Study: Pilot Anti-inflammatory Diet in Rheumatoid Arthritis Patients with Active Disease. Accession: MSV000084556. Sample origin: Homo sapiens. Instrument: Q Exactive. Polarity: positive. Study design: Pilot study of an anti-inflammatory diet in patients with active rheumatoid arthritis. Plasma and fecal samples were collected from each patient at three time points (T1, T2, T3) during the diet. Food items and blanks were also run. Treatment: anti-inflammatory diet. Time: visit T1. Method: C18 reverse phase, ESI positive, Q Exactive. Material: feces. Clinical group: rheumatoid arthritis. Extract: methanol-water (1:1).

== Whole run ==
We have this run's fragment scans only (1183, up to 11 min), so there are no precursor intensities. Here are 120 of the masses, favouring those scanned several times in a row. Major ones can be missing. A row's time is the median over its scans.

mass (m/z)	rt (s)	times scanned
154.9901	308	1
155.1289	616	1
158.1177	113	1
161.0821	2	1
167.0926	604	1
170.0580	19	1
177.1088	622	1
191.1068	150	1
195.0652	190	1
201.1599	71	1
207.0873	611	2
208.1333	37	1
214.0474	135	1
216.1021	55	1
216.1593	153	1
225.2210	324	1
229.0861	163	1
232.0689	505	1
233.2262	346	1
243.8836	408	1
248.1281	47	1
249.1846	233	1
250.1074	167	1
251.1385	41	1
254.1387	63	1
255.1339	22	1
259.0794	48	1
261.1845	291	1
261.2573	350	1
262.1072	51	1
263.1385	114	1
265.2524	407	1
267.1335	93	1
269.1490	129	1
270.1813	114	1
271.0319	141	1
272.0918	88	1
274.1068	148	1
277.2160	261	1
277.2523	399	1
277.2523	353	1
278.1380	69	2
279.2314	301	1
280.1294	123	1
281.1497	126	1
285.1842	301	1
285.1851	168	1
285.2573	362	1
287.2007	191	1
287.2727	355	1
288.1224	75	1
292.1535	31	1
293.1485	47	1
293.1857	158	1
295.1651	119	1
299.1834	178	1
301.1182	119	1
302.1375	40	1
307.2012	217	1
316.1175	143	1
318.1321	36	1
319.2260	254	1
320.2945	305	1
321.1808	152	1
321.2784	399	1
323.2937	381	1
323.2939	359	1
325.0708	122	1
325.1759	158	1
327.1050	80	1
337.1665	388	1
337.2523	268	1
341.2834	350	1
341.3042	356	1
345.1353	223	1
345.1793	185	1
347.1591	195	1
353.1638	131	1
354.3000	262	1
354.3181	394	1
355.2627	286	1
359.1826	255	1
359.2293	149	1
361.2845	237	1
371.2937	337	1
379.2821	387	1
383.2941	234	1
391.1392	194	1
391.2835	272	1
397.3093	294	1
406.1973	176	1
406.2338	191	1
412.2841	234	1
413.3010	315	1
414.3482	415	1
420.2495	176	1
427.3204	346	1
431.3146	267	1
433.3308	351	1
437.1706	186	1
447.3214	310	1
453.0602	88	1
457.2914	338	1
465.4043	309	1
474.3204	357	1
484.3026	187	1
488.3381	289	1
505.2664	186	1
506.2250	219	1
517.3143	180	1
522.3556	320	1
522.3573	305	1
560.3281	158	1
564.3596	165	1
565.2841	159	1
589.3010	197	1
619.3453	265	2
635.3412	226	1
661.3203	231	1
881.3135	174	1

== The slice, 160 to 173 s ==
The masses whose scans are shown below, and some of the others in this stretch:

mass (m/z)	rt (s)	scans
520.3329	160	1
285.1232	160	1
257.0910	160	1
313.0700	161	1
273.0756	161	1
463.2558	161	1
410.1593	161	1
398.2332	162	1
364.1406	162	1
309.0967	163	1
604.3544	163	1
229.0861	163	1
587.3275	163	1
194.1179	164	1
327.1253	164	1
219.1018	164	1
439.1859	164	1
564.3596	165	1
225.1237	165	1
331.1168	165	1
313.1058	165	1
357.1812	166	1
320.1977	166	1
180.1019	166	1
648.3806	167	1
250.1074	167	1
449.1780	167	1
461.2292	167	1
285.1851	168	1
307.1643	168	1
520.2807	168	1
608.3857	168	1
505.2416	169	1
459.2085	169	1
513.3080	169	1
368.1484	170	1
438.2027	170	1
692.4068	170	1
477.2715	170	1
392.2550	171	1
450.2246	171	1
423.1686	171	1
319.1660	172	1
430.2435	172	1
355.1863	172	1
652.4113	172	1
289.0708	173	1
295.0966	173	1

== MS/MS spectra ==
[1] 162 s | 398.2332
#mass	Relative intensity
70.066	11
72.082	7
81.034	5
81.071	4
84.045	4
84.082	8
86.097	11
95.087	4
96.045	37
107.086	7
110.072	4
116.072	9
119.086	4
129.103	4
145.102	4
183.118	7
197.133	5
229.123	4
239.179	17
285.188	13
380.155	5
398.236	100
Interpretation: By mass alone: 145.102 C11H13+, 129.103 C6H13N2O+, 96.045 C5H6NO+.

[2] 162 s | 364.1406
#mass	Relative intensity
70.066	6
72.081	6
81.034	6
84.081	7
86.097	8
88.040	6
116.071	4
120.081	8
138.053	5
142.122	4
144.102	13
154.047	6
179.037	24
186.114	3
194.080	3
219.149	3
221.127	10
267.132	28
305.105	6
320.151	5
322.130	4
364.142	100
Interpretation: C18H23ClN3O3+; most likely C18H22ClN3O3 as [M+H]+. No structure assigned. This scan alone may not settle the call.
Peak formulas, by exact mass: 70.066 C4H8N+ | 72.081 C4H10N+ | 81.034 C5H5O+ | 84.081 C5H10N+ | 86.097 C5H12N+ | 88.040 C3H6NO2+ | 116.071 C5H10NO2+ | 120.081 C8H10N+ | 142.122 C8H16NO+ | 144.102 C7H14NO2+ | 179.037 C9H8ClN2+ (C9H15NO3 lost) | 186.114 C9H16NO3+ (C9H7ClN2 lost) | 219.149 C13H19N2O+ (C5H4ClNO2 lost) | 305.105 C16H18ClN2O2+ (C2H5NO lost) | 364.142 precursor
Structure candidates for C18H22ClN3O3 [M+H]+, most likely first: CC(=O)N(CCCC(C)Nc1ccnc2cc(Cl)ccc12)CC(=O)O (in silico) 17% | other 83%

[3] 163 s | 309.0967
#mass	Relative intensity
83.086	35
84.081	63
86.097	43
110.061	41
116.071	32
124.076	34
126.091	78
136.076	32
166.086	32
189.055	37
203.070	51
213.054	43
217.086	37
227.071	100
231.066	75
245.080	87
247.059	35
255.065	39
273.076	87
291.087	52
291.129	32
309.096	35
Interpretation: Neutral losses: H2O to 291.087, 2 H2O to 273.076, 3 H2O to 255.065, CH2O2 + H2O to 245.080. By mass alone: 136.076 C8H10NO+, 126.091 C7H12NO+, 124.076 C7H10NO+, 116.071 C5H10NO2+, 110.061 C6H8NO+, 86.097 C5H12N+, 84.081 C5H10N+, 83.086 C6H11+. Possible markers: 136.076 (tyrosine immonium), 86.097 (leucine or isoleucine immonium), 84.081 (lysine or pipecolate immonium).

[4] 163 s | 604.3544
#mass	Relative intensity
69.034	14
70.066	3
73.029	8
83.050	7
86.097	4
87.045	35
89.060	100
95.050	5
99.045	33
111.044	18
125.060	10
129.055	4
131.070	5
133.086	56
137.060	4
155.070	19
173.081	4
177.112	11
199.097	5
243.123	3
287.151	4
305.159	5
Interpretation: C26H54NO14+; most likely C26H50O14 as [M+NH4]+. No structure assigned.
Peak formulas, by exact mass: 69.034 C4H5O+ | 73.029 C3H5O2+ | 83.050 C5H7O+ | 87.045 C4H7O2+ | 89.060 C4H9O2+ | 95.050 C6H7O+ | 99.045 C5H7O2+ | 111.044 C6H7O2+ | 125.060 C7H9O2+ | 131.070 C6H11O3+ | 133.086 C6H13O3+ | 137.060 C8H9O2+ | 155.070 C8H11O3+ | 173.081 C8H13O4+ | 177.112 C8H17O4+ | 199.097 C10H15O4+ | 305.159 C14H25O7+

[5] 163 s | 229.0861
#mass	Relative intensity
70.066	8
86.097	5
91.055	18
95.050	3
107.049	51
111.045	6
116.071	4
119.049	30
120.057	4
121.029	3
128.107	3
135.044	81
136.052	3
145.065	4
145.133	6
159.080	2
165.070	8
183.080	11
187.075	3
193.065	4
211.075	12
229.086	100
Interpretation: [M+H]+ of Resveratrol (C14H12O3); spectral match. c1cc(C=Cc2cc(O)cc(O)c2)ccc1O.
Peak formulas, by exact mass: 91.055 C7H7+ benzyl/tropylium | 95.050 C6H7O+ (piece *c1ccc(O)cc1) | 107.049 C7H7O+ (C7H6O2 lost) | 111.045 C6H7O2+ (piece *c1cc(O)cc(O)c1) | 119.049 C8H7O+ (piece *C=Cc1ccc(O)cc1) | 121.029 C7H5O2+ (C7H8O lost) | 135.044 C8H7O2+ (piece *C=Cc1cc(O)cc(O)c1) | 145.065 C10H9O+ (C4H4O2 lost) | 159.080 C11H11O+ (C3H2O2 lost) | 165.070 C13H9+ (CH2O2 + H2O lost) | 183.080 C13H11O+ (CH2O2 lost) | 187.075 C12H11O2+ (C2H2O lost) | 193.065 C14H9O+ (2 H2O lost) | 211.075 C14H11O2+ (H2O lost) | 229.086 precursor

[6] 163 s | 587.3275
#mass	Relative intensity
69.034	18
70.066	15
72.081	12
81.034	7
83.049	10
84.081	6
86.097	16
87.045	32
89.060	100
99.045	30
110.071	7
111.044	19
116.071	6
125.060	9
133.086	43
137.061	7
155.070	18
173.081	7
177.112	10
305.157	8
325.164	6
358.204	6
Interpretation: Comes out with scan 4, and the two masses fit one molecule, C26H50O14, as [M+NH4]+ there and [M+H]+ here. Going by this scan only: By mass alone: 155.070 C8H11O3+, 133.086 C6H13O3+, 125.060 C7H9O2+, 116.071 C5H10NO2+, 111.044 C6H7O2+, 110.071 C5H8N3+, 99.045 C5H7O2+, 89.060 C4H9O2+, 87.045 C4H7O2+, 86.097 C5H12N+, 84.081 C5H10N+, 83.049 C5H7O+, 81.034 C5H5O+, 72.081 C4H10N+, 70.066 C4H8N+. Possible markers: 133.086 (polyethylene glycol unit), 89.060 (polyethylene glycol unit), 86.097 (leucine or isoleucine immonium).

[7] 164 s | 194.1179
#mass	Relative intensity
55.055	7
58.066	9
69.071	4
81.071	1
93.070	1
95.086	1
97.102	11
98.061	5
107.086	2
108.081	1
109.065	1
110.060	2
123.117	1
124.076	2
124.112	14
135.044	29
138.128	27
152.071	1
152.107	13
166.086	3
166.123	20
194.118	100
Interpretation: Composition C11H16NO2+; not identified further.
Peak formulas, by exact mass: 55.055 C4H7+ (C7H9NO2 lost) | 58.066 C3H8N+ (C8H8O2 lost) | 69.071 C5H9+ (C6H7NO2 lost) | 81.071 C6H9+ (C5H7NO2 lost) | 93.070 C7H9+ (C4H7NO2 lost) | 95.086 C7H11+ (C4H5NO2 lost) | 97.102 C7H13+ (C4H3NO2 lost) | 98.061 C5H8NO+ (C6H8O lost) | 107.086 C8H11+ (C3H5NO2 lost) | 108.081 C7H10N+ (C4H6O2 lost) | 109.065 C7H9O+ (C4H7NO lost) | 110.060 C6H8NO+ (C5H8O lost) | 123.117 C9H15+ (C2HNO2 lost) | 124.076 C7H10NO+ (C4H6O lost) | 124.112 C8H14N+ (C3H2O2 lost) | 135.044 C8H7O2+ (C3H9N lost) | 138.128 C9H16N+ (C2O2 lost) | 152.071 C8H10NO2+ (C3H6 lost) | 152.107 C9H14NO+ (C2H2O lost) | 166.086 C9H12NO2+ (C2H4 lost) | 166.123 C10H16NO+ (CO lost) | 194.118 precursor

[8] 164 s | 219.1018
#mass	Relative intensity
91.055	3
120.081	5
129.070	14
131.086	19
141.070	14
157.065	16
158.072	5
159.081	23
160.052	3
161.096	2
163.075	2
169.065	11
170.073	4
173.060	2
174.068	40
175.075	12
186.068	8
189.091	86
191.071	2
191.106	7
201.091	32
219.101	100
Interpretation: Composition C13H15O3+; not identified further.
Peak formulas, by exact mass: 129.070 C10H9+ (C3H6O3 lost) | 131.086 C10H11+ (C3H4O3 lost) | 141.070 C11H9+ (C2H6O3 lost) | 157.065 C11H9O+ (C2H6O2 lost) | 159.081 C11H11O+ (C2H4O2 lost) | 169.065 C12H9O+ | 174.068 C11H10O2+• | 175.075 C11H11O2+ (C2H4O lost) | 189.091 C12H13O2+ (CH2O lost) | 201.091 C13H13O2+ (H2O lost) | 219.101 precursor

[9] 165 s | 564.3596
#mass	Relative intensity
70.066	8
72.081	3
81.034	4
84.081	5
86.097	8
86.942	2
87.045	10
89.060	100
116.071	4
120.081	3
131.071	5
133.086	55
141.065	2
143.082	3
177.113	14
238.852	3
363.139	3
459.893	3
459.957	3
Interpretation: dodecaethylene glycol, OCCOCCOCCOCCOCCOCCOCCOCCOCCOCCOCCOCCO; C24H50O13, [M+NH4]+. No standard was run.
Peak formulas, by exact mass: 81.034 C5H5O+ | 87.045 C4H7O2+ | 89.060 C4H9O2+ (piece *CCOCCO) | 131.071 C6H11O3+ | 133.086 C6H13O3+ (piece *CCOCCOCCO) | 177.113 C8H17O4+ (piece *CCOCCOCCOCCO)
Structure candidates for C24H50O13 [M+NH4]+, most likely first: dodecaethylene glycol, OCCOCCOCCOCCOCCOCCOCCOCCOCCOCCOCCOCCO 94% | other 6%

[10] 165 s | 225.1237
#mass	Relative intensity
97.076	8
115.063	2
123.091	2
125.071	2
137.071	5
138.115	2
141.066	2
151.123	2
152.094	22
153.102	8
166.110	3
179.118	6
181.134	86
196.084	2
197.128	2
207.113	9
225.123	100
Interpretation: C11H17N2O3+; most likely C11H16N2O3 as [M+H]+. No structure assigned.
Peak formulas, by exact mass: 97.076 C5H9N2+ (C6H8O3 lost) | 137.071 C7H9N2O+ (C4H8O2 lost) | 152.094 C8H12N2O+• | 153.102 C8H13N2O+ (C3H4O2 lost) | 179.118 C10H15N2O+ (CH2O2 lost) | 181.134 C10H17N2O+ (CO2 lost) | 207.113 C11H15N2O2+ (H2O lost) | 225.123 precursor

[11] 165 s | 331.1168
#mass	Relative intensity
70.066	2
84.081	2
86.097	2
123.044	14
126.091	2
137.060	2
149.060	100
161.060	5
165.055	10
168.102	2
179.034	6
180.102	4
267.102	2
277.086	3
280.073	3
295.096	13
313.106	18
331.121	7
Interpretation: C18H19O6+; most likely C18H18O6 as [M+H]+. No structure assigned.
Peak formulas, by exact mass: 123.044 C7H7O2+ | 149.060 C9H9O2+ (C9H10O4 lost) | 161.060 C10H9O2+ (C8H10O4 lost) | 165.055 C9H9O3+ (C9H10O3 lost) | 179.034 C9H7O4+ (C9H12O2 lost) | 295.096 C18H15O4+ (2 H2O lost) | 313.106 C18H17O5+ (H2O lost) | 331.121 precursor
Structure candidates for C18H18O6 [M+H]+, most likely first: 3,4-bis[(3,4-dihydroxyphenyl)methyl]oxolan-2-one, O=C1OCC(Cc2ccc(O)c(O)c2)C1Cc1ccc(O)c(O)c1 13% | O=C1OCC(Cc2cc(O)cc(O)c2)C1Cc1cc(O)cc(O)c1 (in silico) 6% | other 81%

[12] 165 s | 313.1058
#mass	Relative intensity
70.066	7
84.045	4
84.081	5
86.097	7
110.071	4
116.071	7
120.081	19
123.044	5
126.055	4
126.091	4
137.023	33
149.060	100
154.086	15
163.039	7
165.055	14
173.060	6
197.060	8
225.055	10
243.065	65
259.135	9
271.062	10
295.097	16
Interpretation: Elutes with scan 11, and the two masses fit one molecule, C18H18O6, as [M+H]+ there and [M+H-H2O]+ here. From this scan alone: Formula only (level 4): ion C10H21N2O7S+; adduct uncertain.
Peak formulas, by exact mass: 70.066 C4H8N+ | 84.045 C4H6NO+ | 84.081 C5H10N+ | 86.097 C5H12N+ | 116.071 C5H10NO2+ (C5H11NO5S lost) | 120.081 C8H10N+ | 123.044 C7H7O2+ | 126.055 C6H8NO2+ | 126.091 C7H12NO+ (C3H9NO6S lost) | 137.023 C7H5O3+ | 149.060 C9H9O2+ | 154.086 C8H12NO2+ | 163.039 C9H7O3+ | 165.055 C9H9O3+ | 197.060 C5H13N2O4S+ (C5H8O3 lost) | 225.055 C6H13N2O5S+ (C4H8O2 lost) | 243.065 C6H15N2O6S+ (C4H6O lost) | 295.097 C10H19N2O6S+ (H2O lost)

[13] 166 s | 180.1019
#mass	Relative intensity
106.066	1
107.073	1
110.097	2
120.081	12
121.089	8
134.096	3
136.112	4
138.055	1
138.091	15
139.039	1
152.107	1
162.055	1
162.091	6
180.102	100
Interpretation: Composition C10H14NO2+; not identified further. May be an in-source fragment.
Peak formulas, by exact mass: 110.097 C7H12N+ (C3H2O2 lost) | 120.081 C8H10N+ (C2H4O2 lost) | 121.089 C8H11N+• | 134.096 C9H12N+ (CH2O2 lost) | 136.112 C9H14N+ (CO2 lost) | 138.091 C8H12NO+ (C2H2O lost) | 152.107 C9H14NO+ (CO lost) | 162.091 C10H12NO+ (H2O lost) | 180.102 precursor

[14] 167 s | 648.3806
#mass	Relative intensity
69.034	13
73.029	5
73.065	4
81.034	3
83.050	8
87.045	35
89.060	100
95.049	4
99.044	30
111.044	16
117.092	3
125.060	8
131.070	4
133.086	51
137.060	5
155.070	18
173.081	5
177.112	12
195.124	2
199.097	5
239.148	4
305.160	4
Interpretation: C28H58NO15+; most likely C28H54O15 as [M+NH4]+. No structure assigned.
Peak formulas, by exact mass: 69.034 C4H5O+ | 73.029 C3H5O2+ | 73.065 C4H9O+ | 83.050 C5H7O+ | 87.045 C4H7O2+ | 89.060 C4H9O2+ | 99.044 C5H7O2+ | 111.044 C6H7O2+ | 125.060 C7H9O2+ | 131.070 C6H11O3+ | 133.086 C6H13O3+ | 137.060 C8H9O2+ | 155.070 C8H11O3+ | 173.081 C8H13O4+ | 177.112 C8H17O4+ | 199.097 C10H15O4+
Structure candidates for C28H54O15 [M+NH4]+, most likely first: OCCOCCOCCOCCOCCOCCOC1COC2C(OCCOCCOCCOCCOCCO)COC12 (in silico) 14% | other 86%

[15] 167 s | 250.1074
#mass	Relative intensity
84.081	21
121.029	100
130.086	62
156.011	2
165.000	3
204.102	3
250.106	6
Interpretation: C13H16NO4+; most likely C13H15NO4 as [M+H]+. No structure assigned.
Peak formulas, by exact mass: 84.081 C5H10N+ (C8H6O4 lost) | 121.029 C7H5O2+ (C6H11NO2 lost) | 130.086 C6H12NO2+ (C7H4O2 lost) | 250.106 precursor
Structure candidates for C13H15NO4 [M+H]+, most likely first: 1-(4-hydroxybenzoyl)piperidine-2-carboxylic acid, O=C(O)C1CCCCN1C(=O)c1ccc(O)cc1 12% | 1-(4-hydroxybenzoyl)-2-methylpyrrolidine-2-carboxylic acid, CC1(C(=O)O)CCCN1C(=O)c1ccc(O)cc1 5% | other 83%

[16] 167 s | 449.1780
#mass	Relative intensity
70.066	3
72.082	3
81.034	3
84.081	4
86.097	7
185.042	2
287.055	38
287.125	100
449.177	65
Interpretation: C21H30NaO9+; most likely C21H30O9 as [M+Na]+. No structure assigned.
Peak formulas, by exact mass: 287.125 C15H20NaO4+ (C6H10O5 lost) | 449.177 precursor

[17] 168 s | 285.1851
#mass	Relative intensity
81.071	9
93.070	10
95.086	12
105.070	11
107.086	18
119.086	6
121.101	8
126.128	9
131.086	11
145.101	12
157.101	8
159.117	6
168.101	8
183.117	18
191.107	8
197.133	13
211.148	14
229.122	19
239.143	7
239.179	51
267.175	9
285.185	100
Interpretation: Composition C19H25O2+; not identified further.
Peak formulas, by exact mass: 81.071 C6H9+ | 93.070 C7H9+ (C12H16O2 lost) | 95.086 C7H11+ (C12H14O2 lost) | 105.070 C8H9+ (C11H16O2 lost) | 107.086 C8H11+ (C11H14O2 lost) | 119.086 C9H11+ (C10H14O2 lost) | 121.101 C9H13+ (C10H12O2 lost) | 131.086 C10H11+ (C9H14O2 lost) | 145.101 C11H13+ (C8H12O2 lost) | 157.101 C12H13+ (C7H12O2 lost) | 159.117 C12H15+ (C7H10O2 lost) | 183.117 C14H15+ (C5H10O2 lost) | 191.107 C12H15O2+ (C7H10 lost) | 197.133 C15H17+ (C4H8O2 lost) | 211.148 C16H19+ (C3H6O2 lost) | 229.122 C15H17O2+ (C4H8 lost) | 239.143 C17H19O+ (C2H6O lost) | 239.179 C18H23+ (CH2O2 lost) | 267.175 C19H23O+ (H2O lost) | 285.185 precursor

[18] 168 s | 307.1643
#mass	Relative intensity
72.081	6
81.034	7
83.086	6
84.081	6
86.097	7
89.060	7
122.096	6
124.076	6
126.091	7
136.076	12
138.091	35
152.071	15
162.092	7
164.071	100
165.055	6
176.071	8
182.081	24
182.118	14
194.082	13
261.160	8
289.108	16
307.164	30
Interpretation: Tentative composition C16H23N2O4+. This scan alone may not settle the call.
Peak formulas, by exact mass: 72.081 C4H10N+ | 81.034 C5H5O+ | 83.086 C6H11+ | 84.081 C5H10N+ | 86.097 C5H12N+ | 122.096 C8H12N+ (C8H11NO4 lost) | 124.076 C7H10NO+ (C9H13NO3 lost) | 126.091 C7H12NO+ (C9H11NO3 lost) | 136.076 C8H10NO+ (C8H13NO3 lost) | 138.091 C8H12NO+ (C8H11NO3 lost) | 152.071 C8H10NO2+ (C8H13NO2 lost) | 162.092 C10H12NO+ (C6H11NO3 lost) | 164.071 C9H10NO2+ (C7H13NO2 lost) | 165.055 C9H9O3+ (C7H14N2O lost) | 176.071 C10H10NO2+ (C6H13NO2 lost) | 182.081 C9H12NO3+ (C7H11NO lost) | 182.118 C10H16NO2+ (C6H7NO2 lost) | 194.082 C10H12NO3+ (C6H11NO lost) | 261.160 C15H21N2O2+ (CH2O2 lost) | 307.164 precursor

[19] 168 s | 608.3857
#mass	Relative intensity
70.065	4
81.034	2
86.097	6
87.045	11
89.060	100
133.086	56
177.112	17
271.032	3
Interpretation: HO-PEG13-OH, OCCOCCOCCOCCOCCOCCOCCOCCOCCOCCOCCOCCOCCO; C26H54O14, [M+NH4]+. No standard was run.
Peak formulas, by exact mass: 87.045 C4H7O2+ | 89.060 C4H9O2+ (piece *CCOCCO) | 133.086 C6H13O3+ (piece *CCOCCOCCO) | 177.112 C8H17O4+ (piece *CCOCCOCCOCCO)
Structure candidates for C26H54O14 [M+NH4]+, most likely first: HO-PEG13-OH, OCCOCCOCCOCCOCCOCCOCCOCCOCCOCCOCCOCCOCCO 96% | other 4%

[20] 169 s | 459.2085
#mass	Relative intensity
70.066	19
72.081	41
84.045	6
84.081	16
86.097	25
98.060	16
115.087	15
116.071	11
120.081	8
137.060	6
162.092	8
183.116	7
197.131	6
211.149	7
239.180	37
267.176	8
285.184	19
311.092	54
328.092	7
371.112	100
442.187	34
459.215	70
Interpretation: By mass alone: 137.060 C8H9O2+, 120.081 C8H10N+, 116.071 C5H10NO2+, 115.087 C5H11N2O+, 98.060 C5H8NO+, 86.097 C5H12N+, 84.081 C5H10N+, 84.045 C4H6NO+, 72.081 C4H10N+. Possible markers: 86.097 (leucine or isoleucine immonium), 84.081 (lysine or pipecolate immonium).

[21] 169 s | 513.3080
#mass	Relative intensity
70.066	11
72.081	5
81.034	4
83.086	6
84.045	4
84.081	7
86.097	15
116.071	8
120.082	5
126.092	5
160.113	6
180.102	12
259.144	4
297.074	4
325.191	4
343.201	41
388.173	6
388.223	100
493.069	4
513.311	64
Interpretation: Composition C28H41N4O5+; not identified further.
Peak formulas, by exact mass: 70.066 C4H8N+ | 72.081 C4H10N+ | 83.086 C6H11+ | 84.081 C5H10N+ | 86.097 C5H12N+ | 116.071 C5H10NO2+ | 120.082 C8H10N+ | 126.092 C7H12NO+ | 160.113 C11H14N+ | 180.102 C10H14NO2+ | 325.191 C20H25N2O2+ (C8H16N2O3 lost) | 343.201 C20H27N2O3+ (C8H14N2O2 lost) | 388.223 C21H30N3O4+ (C7H11NO lost) | 513.311 precursor

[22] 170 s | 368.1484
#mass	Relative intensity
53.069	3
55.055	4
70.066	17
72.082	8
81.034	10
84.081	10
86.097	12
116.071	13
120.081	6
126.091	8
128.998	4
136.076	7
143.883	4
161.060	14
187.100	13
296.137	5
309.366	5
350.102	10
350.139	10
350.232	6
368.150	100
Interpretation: Neutral losses: H2O to 350.139. Ranked ion formulas (unconfirmed): C21H22NO5+, score 0.85; C13H26N3O7S+, score 0.12. The first would be C21H21NO5 as [M+H]+. Under C21H22NO5+: assigned product ions: 350.139 C21H20NO4+, 161.060 C10H9O2+, 136.076 C8H10NO+, 126.091 C7H12NO+, 120.081 C8H10N+, 116.071 C5H10NO2+, 86.097 C5H12N+, 84.081 C5H10N+, 81.034 C5H5O+, 72.082 C4H10N+, 70.066 C4H8N+, 55.055 C4H7+.

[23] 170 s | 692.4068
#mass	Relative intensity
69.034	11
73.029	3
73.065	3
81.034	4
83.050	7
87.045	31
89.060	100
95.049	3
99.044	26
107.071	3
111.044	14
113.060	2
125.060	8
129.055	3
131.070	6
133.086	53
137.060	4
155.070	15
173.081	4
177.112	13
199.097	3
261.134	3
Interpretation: C30H62NO16+; most likely C30H58O16 as [M+NH4]+. No structure assigned.
Peak formulas, by exact mass: 69.034 C4H5O+ | 81.034 C5H5O+ | 83.050 C5H7O+ | 87.045 C4H7O2+ | 89.060 C4H9O2+ | 99.044 C5H7O2+ | 111.044 C6H7O2+ | 125.060 C7H9O2+ | 131.070 C6H11O3+ | 133.086 C6H13O3+ | 137.060 C8H9O2+ | 155.070 C8H11O3+ | 173.081 C8H13O4+ | 177.112 C8H17O4+

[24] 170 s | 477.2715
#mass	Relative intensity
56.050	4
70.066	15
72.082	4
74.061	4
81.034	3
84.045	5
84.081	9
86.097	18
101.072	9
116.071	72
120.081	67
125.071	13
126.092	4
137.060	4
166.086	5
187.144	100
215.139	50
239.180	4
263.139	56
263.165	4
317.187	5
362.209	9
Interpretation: C24H37N4O6+; most likely C24H36N4O6 as [M+H]+. No structure assigned.
Peak formulas, by exact mass: 70.066 C4H8N+ | 84.045 C4H6NO+ | 84.081 C5H10N+ | 86.097 C5H12N+ | 101.072 C4H9N2O+ | 116.071 C5H10NO2+ | 120.081 C8H10N+ | 125.071 C6H9N2O+ | 137.060 C8H9O2+ | 166.086 C9H12NO2+ | 187.144 C9H19N2O2+ | 215.139 C10H19N2O3+ | 239.180 C18H23+ | 263.139 C14H19N2O3+ | 317.187 C18H25N2O3+ (C6H12N2O3 lost)
Structure candidates for C24H36N4O6 [M+H]+, most likely first: CCC(C)C(NC(=O)C(N)C(C)O)C(=O)NC(Cc1ccccc1)C(=O)N1CCCC1C(=O)O (in silico) 19% | CC(C)CC(NC(=O)C(N)C(C)O)C(=O)NC(Cc1ccccc1)C(=O)N1CCCC1C(=O)O (in silico) 3% | other 78%

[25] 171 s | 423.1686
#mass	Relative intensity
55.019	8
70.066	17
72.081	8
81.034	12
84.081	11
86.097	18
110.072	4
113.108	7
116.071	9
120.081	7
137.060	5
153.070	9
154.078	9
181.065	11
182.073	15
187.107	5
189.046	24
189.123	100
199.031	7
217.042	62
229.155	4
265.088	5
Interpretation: By mass alone: 120.081 C8H10N+, 116.071 C5H10NO2+, 113.108 C6H13N2+, 86.097 C5H12N+, 84.081 C5H10N+, 81.034 C5H5O+, 72.081 C4H10N+. Possible markers: 86.097 (leucine or isoleucine immonium).

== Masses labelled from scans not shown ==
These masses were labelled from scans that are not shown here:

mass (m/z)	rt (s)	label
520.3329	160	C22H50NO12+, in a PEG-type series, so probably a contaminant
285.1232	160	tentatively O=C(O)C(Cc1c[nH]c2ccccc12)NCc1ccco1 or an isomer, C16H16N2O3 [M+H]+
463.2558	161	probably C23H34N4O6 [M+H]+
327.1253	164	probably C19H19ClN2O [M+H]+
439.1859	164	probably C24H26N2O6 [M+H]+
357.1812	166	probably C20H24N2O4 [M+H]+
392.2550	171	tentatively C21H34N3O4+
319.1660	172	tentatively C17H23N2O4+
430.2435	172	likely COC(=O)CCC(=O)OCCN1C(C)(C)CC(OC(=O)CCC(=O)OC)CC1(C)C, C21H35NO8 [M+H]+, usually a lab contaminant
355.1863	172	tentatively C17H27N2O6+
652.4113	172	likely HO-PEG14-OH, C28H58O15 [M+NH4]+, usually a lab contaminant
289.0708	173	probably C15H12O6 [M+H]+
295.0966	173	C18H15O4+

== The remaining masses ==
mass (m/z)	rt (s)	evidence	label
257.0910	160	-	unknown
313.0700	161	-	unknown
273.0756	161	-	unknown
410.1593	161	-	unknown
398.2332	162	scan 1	unknown
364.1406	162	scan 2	probably C18H22ClN3O3 [M+H]+
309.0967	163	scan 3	unknown
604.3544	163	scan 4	probably C26H50O14 [M+NH4]+, in a PEG-type series, so probably a contaminant
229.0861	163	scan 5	putatively Resveratrol, C14H12O3 [M+H]+
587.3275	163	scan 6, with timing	probably [M+H]+ of the molecule that gives 604.3544 (C26H50O14), in a PEG-type series, so probably a contaminant
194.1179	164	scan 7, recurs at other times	C11H16NO2+ (perhaps background, or a peak's tail)
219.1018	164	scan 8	C13H15O3+
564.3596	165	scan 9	dodecaethylene glycol, C24H50O13 [M+NH4]+, usually a lab contaminant
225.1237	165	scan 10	probably C11H16N2O3 [M+H]+
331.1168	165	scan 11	probably C18H18O6 [M+H]+
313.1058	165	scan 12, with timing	C10H21N2O7S+, though it may just be [M+H-H2O]+ of the molecule that gives 331.1168 (C18H18O6)
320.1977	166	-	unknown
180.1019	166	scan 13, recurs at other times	C10H14NO2+ (perhaps background, or a peak's tail)
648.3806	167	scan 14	probably C28H54O15 [M+NH4]+, in a PEG-type series, so probably a contaminant
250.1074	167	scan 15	probably C13H15NO4 [M+H]+
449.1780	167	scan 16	probably C21H30O9 [M+Na]+
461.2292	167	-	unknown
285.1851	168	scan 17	C19H25O2+
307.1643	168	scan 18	tentatively C16H23N2O4+
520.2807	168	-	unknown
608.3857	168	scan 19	HO-PEG13-OH, C26H54O14 [M+NH4]+, usually a lab contaminant
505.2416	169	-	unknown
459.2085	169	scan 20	unknown
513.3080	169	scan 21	C28H41N4O5+
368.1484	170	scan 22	unknown
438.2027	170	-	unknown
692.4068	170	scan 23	probably C30H58O16 [M+NH4]+, in a PEG-type series, so probably a contaminant
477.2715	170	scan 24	probably C24H36N4O6 [M+H]+
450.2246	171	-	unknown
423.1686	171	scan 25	unknown

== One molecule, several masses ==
- At 163 s, 2 masses probably come from one molecule, C26H50O14, in a PEG-type series, so probably a contaminant: 604.3544 [M+NH4]+ and 587.3275 [M+H]+.